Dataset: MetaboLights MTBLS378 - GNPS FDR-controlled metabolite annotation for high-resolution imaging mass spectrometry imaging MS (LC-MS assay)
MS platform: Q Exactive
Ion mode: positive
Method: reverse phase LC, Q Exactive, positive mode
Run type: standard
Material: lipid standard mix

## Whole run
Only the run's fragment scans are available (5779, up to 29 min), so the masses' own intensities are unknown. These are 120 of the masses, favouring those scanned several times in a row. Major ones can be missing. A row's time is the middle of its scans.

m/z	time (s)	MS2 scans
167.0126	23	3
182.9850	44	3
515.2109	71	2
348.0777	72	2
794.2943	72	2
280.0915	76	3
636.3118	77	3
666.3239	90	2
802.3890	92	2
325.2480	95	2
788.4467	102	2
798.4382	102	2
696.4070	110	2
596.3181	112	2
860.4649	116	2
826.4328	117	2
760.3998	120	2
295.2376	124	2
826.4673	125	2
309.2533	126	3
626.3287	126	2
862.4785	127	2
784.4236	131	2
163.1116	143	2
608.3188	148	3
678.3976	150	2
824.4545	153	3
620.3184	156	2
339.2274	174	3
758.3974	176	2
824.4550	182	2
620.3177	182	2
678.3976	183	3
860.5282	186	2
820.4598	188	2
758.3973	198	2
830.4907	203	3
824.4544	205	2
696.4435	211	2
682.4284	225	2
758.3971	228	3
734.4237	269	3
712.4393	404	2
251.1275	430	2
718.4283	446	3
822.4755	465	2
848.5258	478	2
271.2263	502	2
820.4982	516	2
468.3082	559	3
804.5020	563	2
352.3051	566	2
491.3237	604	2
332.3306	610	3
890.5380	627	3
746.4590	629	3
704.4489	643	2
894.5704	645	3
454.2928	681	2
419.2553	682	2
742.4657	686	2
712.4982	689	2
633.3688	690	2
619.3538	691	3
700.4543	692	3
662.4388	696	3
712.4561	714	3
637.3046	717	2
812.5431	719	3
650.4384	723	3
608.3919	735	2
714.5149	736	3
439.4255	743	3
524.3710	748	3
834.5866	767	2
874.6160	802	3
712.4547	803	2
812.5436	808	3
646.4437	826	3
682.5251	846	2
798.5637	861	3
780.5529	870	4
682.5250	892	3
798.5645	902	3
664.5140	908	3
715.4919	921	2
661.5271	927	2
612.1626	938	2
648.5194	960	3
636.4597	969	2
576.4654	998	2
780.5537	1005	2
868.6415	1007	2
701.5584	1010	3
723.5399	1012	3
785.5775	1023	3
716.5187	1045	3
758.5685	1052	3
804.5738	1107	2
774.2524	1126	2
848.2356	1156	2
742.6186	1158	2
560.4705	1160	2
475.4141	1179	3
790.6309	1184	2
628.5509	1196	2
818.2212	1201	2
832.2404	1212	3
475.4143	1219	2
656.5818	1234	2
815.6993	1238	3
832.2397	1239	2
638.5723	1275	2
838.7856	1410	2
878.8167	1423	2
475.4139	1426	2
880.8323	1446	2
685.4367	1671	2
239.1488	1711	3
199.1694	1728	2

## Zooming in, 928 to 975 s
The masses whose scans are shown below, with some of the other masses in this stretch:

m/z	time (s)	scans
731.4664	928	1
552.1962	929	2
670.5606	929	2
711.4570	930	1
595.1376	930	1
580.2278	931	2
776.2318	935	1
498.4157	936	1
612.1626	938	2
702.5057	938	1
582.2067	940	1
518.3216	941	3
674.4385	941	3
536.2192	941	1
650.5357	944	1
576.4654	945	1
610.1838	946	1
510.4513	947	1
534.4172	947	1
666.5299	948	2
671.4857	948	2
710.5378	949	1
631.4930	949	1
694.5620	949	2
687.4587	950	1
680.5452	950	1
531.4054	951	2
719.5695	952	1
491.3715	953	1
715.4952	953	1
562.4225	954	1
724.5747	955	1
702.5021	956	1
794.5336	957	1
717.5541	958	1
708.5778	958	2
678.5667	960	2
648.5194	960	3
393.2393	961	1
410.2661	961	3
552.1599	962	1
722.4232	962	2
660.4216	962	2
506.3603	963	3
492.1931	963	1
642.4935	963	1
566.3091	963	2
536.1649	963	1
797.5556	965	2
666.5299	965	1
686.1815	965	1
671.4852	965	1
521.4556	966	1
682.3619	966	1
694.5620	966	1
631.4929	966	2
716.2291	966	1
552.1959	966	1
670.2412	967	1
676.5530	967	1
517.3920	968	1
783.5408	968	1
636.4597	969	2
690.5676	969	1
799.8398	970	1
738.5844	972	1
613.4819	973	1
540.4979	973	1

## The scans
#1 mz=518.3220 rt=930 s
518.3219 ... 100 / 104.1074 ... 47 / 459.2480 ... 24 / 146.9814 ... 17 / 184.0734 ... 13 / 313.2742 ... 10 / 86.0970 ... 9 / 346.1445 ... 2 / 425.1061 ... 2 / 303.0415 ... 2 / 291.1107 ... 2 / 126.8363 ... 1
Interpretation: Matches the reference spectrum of LPC 16:0: C24H50NO7P, ion [M+Na]+. The spectrum gives chain length, not branching or attachment site. Belongs to lysophosphatidylcholine.
Peak assignments:
  518.3219 C24H50NNaO7P+ precursor
  313.2742 C19H37O3+
  104.1074 C5H14NO+
  86.0970 C5H12N+

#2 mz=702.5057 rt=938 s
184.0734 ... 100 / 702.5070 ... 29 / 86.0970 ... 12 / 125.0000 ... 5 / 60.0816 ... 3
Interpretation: PC 30:2, C38H72NO8P, [M+H]+; phosphatidylcholine by its class-specific fragments. Sum composition; the individual chains are not resolved.
Peak assignments:
  702.5070 C38H73NO8P+ precursor
  86.0970 C5H12N+

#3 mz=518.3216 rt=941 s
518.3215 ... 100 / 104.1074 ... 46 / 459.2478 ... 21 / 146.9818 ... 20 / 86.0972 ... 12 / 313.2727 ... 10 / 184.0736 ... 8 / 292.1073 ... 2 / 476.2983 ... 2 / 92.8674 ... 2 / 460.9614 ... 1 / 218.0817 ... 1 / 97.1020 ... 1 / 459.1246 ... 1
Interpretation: LPC 16:0, C24H50NO7P, [M+Na]+ (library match). The spectrum gives chain length, not branching or attachment site.
Peak assignments:
  518.3215 C24H50NNaO7P+ precursor
  146.9818 C2H5NaO4P+
  104.1074 C5H14NO+
  86.0972 C5H12N+

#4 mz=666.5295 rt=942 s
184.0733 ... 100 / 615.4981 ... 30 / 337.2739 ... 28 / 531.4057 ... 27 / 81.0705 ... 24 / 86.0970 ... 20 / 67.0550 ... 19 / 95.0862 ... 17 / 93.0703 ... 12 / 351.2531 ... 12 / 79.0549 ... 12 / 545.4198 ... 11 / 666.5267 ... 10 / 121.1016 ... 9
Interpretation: By mass alone: 121.1016 C9H13+, 95.0862 C7H11+, 93.0703 C7H9+, 86.0970 C5H12N+, 81.0705 C6H9+, 79.0549 C6H7+, 67.0550 C5H7+.

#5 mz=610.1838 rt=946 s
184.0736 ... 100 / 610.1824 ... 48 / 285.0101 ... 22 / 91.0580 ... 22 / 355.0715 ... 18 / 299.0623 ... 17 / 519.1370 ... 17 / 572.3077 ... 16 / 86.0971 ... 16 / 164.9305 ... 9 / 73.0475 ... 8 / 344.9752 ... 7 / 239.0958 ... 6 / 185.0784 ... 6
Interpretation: Reads as siloxane background ion. This scan alone may not settle the call.

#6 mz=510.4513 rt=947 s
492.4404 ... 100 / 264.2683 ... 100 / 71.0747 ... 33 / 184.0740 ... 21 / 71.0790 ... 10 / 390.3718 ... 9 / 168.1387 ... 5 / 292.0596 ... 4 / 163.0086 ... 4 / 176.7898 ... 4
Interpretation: Tentative composition C31H60NO4+. This ion alone may not settle the call.

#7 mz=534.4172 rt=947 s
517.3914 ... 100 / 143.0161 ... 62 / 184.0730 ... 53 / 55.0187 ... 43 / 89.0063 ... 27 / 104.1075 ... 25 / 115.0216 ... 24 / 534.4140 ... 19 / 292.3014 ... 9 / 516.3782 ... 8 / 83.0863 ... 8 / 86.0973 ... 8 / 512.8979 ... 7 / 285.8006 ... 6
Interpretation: By mass alone: 104.1075 C5H14NO+, 86.0973 C5H12N+, 83.0863 C6H11+. Commonly read as 104.1075 (choline), though other structures fit.

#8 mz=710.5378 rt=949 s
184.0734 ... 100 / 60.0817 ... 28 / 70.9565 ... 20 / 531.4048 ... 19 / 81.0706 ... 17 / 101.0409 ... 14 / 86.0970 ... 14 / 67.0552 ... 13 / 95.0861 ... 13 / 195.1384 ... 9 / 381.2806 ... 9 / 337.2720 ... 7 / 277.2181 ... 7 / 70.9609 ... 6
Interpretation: By mass alone: 95.0861 C7H11+, 86.0970 C5H12N+, 81.0706 C6H9+, 60.0817 C3H10N+.

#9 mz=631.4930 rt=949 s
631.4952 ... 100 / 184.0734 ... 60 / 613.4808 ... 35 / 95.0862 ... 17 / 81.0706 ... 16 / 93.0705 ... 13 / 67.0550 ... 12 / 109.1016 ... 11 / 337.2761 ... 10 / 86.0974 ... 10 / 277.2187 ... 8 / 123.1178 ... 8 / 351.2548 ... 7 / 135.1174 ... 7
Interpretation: By mass alone: 135.1174 C10H15+, 123.1178 C9H15+, 109.1016 C8H13+, 95.0862 C7H11+, 93.0705 C7H9+, 86.0974 C5H12N+, 81.0706 C6H9+, 67.0550 C5H7+.

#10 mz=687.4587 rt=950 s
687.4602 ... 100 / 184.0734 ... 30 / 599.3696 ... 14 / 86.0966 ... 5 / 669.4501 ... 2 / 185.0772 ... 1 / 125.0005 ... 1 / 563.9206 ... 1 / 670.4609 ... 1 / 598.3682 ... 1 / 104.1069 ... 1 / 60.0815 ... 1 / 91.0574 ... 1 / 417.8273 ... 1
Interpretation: Ranked ion formulas (unconfirmed): C39H63N2O8+, score 0.27. By mass alone: 86.0966 C5H12N+.

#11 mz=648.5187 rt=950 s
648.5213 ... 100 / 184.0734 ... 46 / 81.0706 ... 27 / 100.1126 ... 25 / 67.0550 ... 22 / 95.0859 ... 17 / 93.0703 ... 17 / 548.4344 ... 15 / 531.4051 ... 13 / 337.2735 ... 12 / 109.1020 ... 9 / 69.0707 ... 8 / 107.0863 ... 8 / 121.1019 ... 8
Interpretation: By mass alone: 121.1019 C9H13+, 109.1020 C8H13+, 107.0863 C8H11+, 100.1126 C6H14N+, 95.0859 C7H11+, 93.0703 C7H9+, 81.0706 C6H9+, 69.0707 C5H9+, 67.0550 C5H7+.

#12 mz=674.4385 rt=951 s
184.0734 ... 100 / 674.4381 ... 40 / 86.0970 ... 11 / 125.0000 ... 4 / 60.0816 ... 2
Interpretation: Tentative composition C35H65NO9P+. Likely class: Glycerophospholipids.
Peak assignments:
  674.4381 C35H65NO9P+ precursor
  86.0970 C5H12N+

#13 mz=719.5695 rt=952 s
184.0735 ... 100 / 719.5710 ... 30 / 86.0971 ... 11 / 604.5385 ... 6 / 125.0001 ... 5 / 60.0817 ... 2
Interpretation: Likely formula C39H79N2O7P ([M+H]+, ion C39H80N2O7P+).
Peak assignments:
  719.5710 C39H80N2O7P+ precursor
  86.0971 C5H12N+

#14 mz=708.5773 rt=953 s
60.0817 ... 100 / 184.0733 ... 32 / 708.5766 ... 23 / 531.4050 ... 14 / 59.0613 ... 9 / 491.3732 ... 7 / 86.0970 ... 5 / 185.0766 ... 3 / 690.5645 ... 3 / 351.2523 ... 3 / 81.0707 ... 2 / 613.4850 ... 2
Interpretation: By mass alone: 60.0817 C3H10N+, 59.0613 C2H7N2+.

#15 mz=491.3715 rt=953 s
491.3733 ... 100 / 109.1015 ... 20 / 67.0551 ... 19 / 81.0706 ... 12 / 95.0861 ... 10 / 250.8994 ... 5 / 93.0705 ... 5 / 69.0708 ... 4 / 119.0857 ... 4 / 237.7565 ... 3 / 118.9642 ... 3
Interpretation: Ion formula C30H51O5+; adduct and structure open.
Peak assignments:
  491.3733 C30H51O5+ precursor
  119.0857 C9H11+
  109.1015 C8H13+
  95.0861 C7H11+
  93.0705 C7H9+
  81.0706 C6H9+
  69.0708 C5H9+
  67.0551 C5H7+

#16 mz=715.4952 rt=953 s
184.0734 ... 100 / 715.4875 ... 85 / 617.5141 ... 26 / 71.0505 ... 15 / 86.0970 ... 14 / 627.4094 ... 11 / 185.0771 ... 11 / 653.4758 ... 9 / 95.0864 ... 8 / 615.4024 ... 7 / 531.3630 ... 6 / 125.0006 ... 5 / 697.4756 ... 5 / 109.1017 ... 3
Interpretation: By mass alone: 95.0864 C7H11+, 86.0970 C5H12N+.

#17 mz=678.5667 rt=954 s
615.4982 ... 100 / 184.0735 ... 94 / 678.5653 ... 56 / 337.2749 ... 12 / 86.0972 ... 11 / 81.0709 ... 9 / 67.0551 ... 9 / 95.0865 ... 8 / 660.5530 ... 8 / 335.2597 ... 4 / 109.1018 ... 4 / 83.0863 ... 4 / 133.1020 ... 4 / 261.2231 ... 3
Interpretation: By mass alone: 95.0865 C7H11+, 86.0972 C5H12N+, 81.0709 C6H9+, 67.0551 C5H7+.

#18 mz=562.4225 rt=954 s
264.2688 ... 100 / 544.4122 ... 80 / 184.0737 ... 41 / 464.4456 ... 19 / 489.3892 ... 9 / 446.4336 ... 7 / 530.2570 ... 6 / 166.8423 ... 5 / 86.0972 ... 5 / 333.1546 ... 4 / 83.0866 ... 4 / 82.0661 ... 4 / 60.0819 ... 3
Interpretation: Tentatively the lipid CerP 30:1;O2 (C30H60NO6P, [M+H]+).
Peak assignments:
  264.2688 C18H34N+
  86.0972 C5H12N+

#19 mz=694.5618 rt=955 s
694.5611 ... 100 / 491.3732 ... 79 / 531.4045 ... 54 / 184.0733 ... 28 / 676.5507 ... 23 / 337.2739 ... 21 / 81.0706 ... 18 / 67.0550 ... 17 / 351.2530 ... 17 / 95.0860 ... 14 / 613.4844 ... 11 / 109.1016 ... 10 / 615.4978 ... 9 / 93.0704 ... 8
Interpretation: By mass alone: 109.1016 C8H13+, 95.0860 C7H11+, 93.0704 C7H9+, 81.0706 C6H9+, 67.0550 C5H7+.

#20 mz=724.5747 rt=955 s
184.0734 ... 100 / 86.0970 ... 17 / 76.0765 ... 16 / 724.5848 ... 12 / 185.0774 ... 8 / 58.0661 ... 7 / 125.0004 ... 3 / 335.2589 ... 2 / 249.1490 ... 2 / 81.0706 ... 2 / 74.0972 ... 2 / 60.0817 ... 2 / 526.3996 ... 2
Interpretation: By mass alone: 86.0970 C5H12N+, 76.0765 C3H10NO+.

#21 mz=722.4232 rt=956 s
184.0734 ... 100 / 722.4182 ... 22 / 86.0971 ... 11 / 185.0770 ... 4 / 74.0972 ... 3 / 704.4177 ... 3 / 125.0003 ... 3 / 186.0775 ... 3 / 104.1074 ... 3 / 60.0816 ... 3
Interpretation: Ranked ion formulas (unconfirmed): C35H65NO12P+, score 0.67. The first would be C35H64NO12P as [M+H]+. By mass alone: 86.0971 C5H12N+.

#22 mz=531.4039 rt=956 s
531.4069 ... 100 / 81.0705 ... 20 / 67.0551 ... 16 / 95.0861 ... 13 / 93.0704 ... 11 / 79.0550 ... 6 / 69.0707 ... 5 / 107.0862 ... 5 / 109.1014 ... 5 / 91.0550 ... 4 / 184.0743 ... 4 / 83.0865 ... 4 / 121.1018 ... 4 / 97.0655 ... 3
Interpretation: Ion formula C33H55O5+; adduct and structure open.
Peak assignments:
  531.4069 C33H55O5+ precursor
  121.1018 C9H13+
  109.1014 C8H13+
  107.0862 C8H11+
  97.0655 C6H9O+
  95.0861 C7H11+
  93.0704 C7H9+
  91.0550 C7H7+
  83.0865 C6H11+
  81.0705 C6H9+
  79.0550 C6H7+
  69.0707 C5H9+
  67.0551 C5H7+

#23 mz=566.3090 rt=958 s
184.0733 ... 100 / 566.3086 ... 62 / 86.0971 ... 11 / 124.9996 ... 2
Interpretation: Ranked ion formulas (unconfirmed): C31H45NNaO7+, score 0.08. By mass alone: 86.0971 C5H12N+.

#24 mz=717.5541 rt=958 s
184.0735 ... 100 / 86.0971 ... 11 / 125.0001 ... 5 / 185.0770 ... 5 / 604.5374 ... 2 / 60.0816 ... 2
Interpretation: Tentative composition C39H78N2O7P+.
Peak assignments:
  86.0971 C5H12N+

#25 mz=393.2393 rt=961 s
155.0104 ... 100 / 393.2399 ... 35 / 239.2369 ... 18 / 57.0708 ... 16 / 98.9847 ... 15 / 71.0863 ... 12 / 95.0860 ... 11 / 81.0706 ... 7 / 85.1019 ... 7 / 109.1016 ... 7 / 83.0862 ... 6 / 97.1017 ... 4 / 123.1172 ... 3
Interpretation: Ion formula C19H38O6P+; adduct and structure open. Likely class: Glycerophospholipids.
Peak assignments:
  393.2399 C19H38O6P+ precursor
  155.0104 C3H8O5P+
  109.1016 C8H13+
  98.9847 H4O4P+
  95.0860 C7H11+
  85.1019 C6H13+
  83.0862 C6H11+
  81.0706 C6H9+
  71.0863 C5H11+
  57.0708 C4H9+

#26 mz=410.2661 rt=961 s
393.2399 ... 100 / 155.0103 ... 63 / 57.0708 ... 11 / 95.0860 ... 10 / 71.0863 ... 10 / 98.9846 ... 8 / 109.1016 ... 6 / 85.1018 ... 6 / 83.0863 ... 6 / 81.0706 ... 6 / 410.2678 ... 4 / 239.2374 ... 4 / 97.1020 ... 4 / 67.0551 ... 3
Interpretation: Ion formula C19H41NO6P+; adduct and structure open.

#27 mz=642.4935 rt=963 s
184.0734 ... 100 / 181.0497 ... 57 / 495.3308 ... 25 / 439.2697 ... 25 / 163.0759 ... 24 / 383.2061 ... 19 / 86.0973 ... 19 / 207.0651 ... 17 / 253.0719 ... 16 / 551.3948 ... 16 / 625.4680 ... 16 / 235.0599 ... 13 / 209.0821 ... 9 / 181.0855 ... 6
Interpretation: By mass alone: 86.0973 C5H12N+.

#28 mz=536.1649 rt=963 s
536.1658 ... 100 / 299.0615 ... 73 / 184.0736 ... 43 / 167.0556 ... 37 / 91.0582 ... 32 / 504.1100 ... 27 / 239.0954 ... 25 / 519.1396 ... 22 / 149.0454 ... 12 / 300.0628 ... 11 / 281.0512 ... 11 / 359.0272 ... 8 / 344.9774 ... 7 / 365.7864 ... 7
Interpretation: Neutral losses: NH3 to 519.1396.

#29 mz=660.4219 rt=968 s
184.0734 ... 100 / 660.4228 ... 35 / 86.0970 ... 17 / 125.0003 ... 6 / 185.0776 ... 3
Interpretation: Tentatively the lipid PC 26:2;O2 (C34H64NO10P, [M+H-H2O]+).
Peak assignments:
  660.4228 C34H63NO9P+ precursor
  86.0970 C5H12N+

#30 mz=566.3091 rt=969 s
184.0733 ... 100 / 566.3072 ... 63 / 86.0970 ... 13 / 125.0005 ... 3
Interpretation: Ranked ion formulas (unconfirmed): C31H45NNaO7+, score 0.11. By mass alone: 86.0970 C5H12N+.

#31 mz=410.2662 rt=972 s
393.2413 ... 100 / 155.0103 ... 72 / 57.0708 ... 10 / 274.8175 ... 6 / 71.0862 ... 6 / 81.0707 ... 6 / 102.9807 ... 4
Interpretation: Tentative composition C19H41NO6P+.
Ranked candidates for C19H37O6P [M+NH4]+:
  CPA(16:0/0:0), CCCCCCCCCCCCCCCC(=O)OCC1COP(=O)(O)O1 (0.20)
  not listed (0.80)
Peak assignments:
  393.2413 C19H38O6P+ loss of NH3
  155.0103 C3H8O5P+
  81.0707 C6H9+
  71.0862 C5H11+
  57.0708 C4H9+

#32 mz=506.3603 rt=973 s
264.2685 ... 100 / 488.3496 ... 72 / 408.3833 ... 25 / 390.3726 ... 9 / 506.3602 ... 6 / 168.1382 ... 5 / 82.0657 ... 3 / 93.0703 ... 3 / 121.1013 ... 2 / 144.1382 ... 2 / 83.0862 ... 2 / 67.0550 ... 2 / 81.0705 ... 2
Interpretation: Ion formula C26H53NO6P+; adduct and structure open.

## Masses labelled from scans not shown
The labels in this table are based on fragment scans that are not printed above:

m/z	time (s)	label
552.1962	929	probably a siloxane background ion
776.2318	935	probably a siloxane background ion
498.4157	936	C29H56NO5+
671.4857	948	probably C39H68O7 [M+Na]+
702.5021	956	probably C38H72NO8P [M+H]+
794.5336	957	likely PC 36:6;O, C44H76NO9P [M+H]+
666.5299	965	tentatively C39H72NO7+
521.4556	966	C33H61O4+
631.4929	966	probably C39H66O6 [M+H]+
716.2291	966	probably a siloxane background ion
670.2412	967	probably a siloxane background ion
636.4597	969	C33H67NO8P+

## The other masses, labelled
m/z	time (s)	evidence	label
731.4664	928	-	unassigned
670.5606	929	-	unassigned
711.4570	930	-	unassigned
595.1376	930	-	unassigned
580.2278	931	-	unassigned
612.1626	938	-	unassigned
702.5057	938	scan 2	PC 30:2, C38H72NO8P [M+H]+
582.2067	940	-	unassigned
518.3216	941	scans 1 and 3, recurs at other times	putatively LPC 16:0, C24H50NO7P [M+Na]+ (perhaps background, or a peak's tail)
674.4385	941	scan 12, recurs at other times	tentatively C35H65NO9P+ (perhaps background, or a peak's tail)
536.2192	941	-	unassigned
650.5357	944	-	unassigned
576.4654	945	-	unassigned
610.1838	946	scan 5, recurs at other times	probably a siloxane background ion (perhaps background, or a peak's tail)
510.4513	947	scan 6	tentatively C31H60NO4+
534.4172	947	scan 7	unassigned
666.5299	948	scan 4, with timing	probably [M+NH4]+ of the molecule that gives 671.4857 (C39H68O7)
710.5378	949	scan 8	unassigned
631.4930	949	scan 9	unassigned
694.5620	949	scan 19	unassigned
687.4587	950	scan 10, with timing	probably [M+K]+ of the molecule that gives 671.4857 (C39H68O7)
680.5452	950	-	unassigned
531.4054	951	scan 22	C33H55O5+
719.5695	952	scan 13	probably C39H79N2O7P [M+H]+
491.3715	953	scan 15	C30H51O5+
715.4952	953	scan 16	unassigned
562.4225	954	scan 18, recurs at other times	tentatively CerP 30:1;O2, C30H60NO6P [M+H]+, often an added standard (perhaps background, or a peak's tail)
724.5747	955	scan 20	unassigned
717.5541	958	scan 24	tentatively C39H78N2O7P+
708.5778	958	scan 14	unassigned
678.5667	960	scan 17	unassigned
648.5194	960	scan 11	unassigned
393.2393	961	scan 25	C19H38O6P+
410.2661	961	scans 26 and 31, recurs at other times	probably C19H41NO6P+ (perhaps background, or a peak's tail)
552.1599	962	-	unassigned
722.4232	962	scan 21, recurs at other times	unassigned (perhaps background, or a peak's tail)
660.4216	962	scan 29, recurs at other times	tentatively PC 26:2;O2, C34H64NO10P [M+H-H2O]+ (perhaps background, or a peak's tail)
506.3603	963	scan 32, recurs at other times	probably C26H53NO6P+ (perhaps background, or a peak's tail)
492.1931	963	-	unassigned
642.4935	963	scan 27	unassigned
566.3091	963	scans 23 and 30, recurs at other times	unassigned (perhaps background, or a peak's tail)
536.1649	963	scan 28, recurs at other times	unassigned (perhaps background, or a peak's tail)
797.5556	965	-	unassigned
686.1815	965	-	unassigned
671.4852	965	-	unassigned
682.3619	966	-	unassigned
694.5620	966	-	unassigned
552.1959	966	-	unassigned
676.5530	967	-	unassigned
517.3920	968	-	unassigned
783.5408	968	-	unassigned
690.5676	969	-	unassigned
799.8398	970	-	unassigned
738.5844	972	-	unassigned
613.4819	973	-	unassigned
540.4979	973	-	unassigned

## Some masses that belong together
- At 948 s, 3 masses probably come from one molecule, C39H68O7: 671.4857 [M+Na]+, 666.5299 [M+NH4]+ and 687.4587 [M+K]+.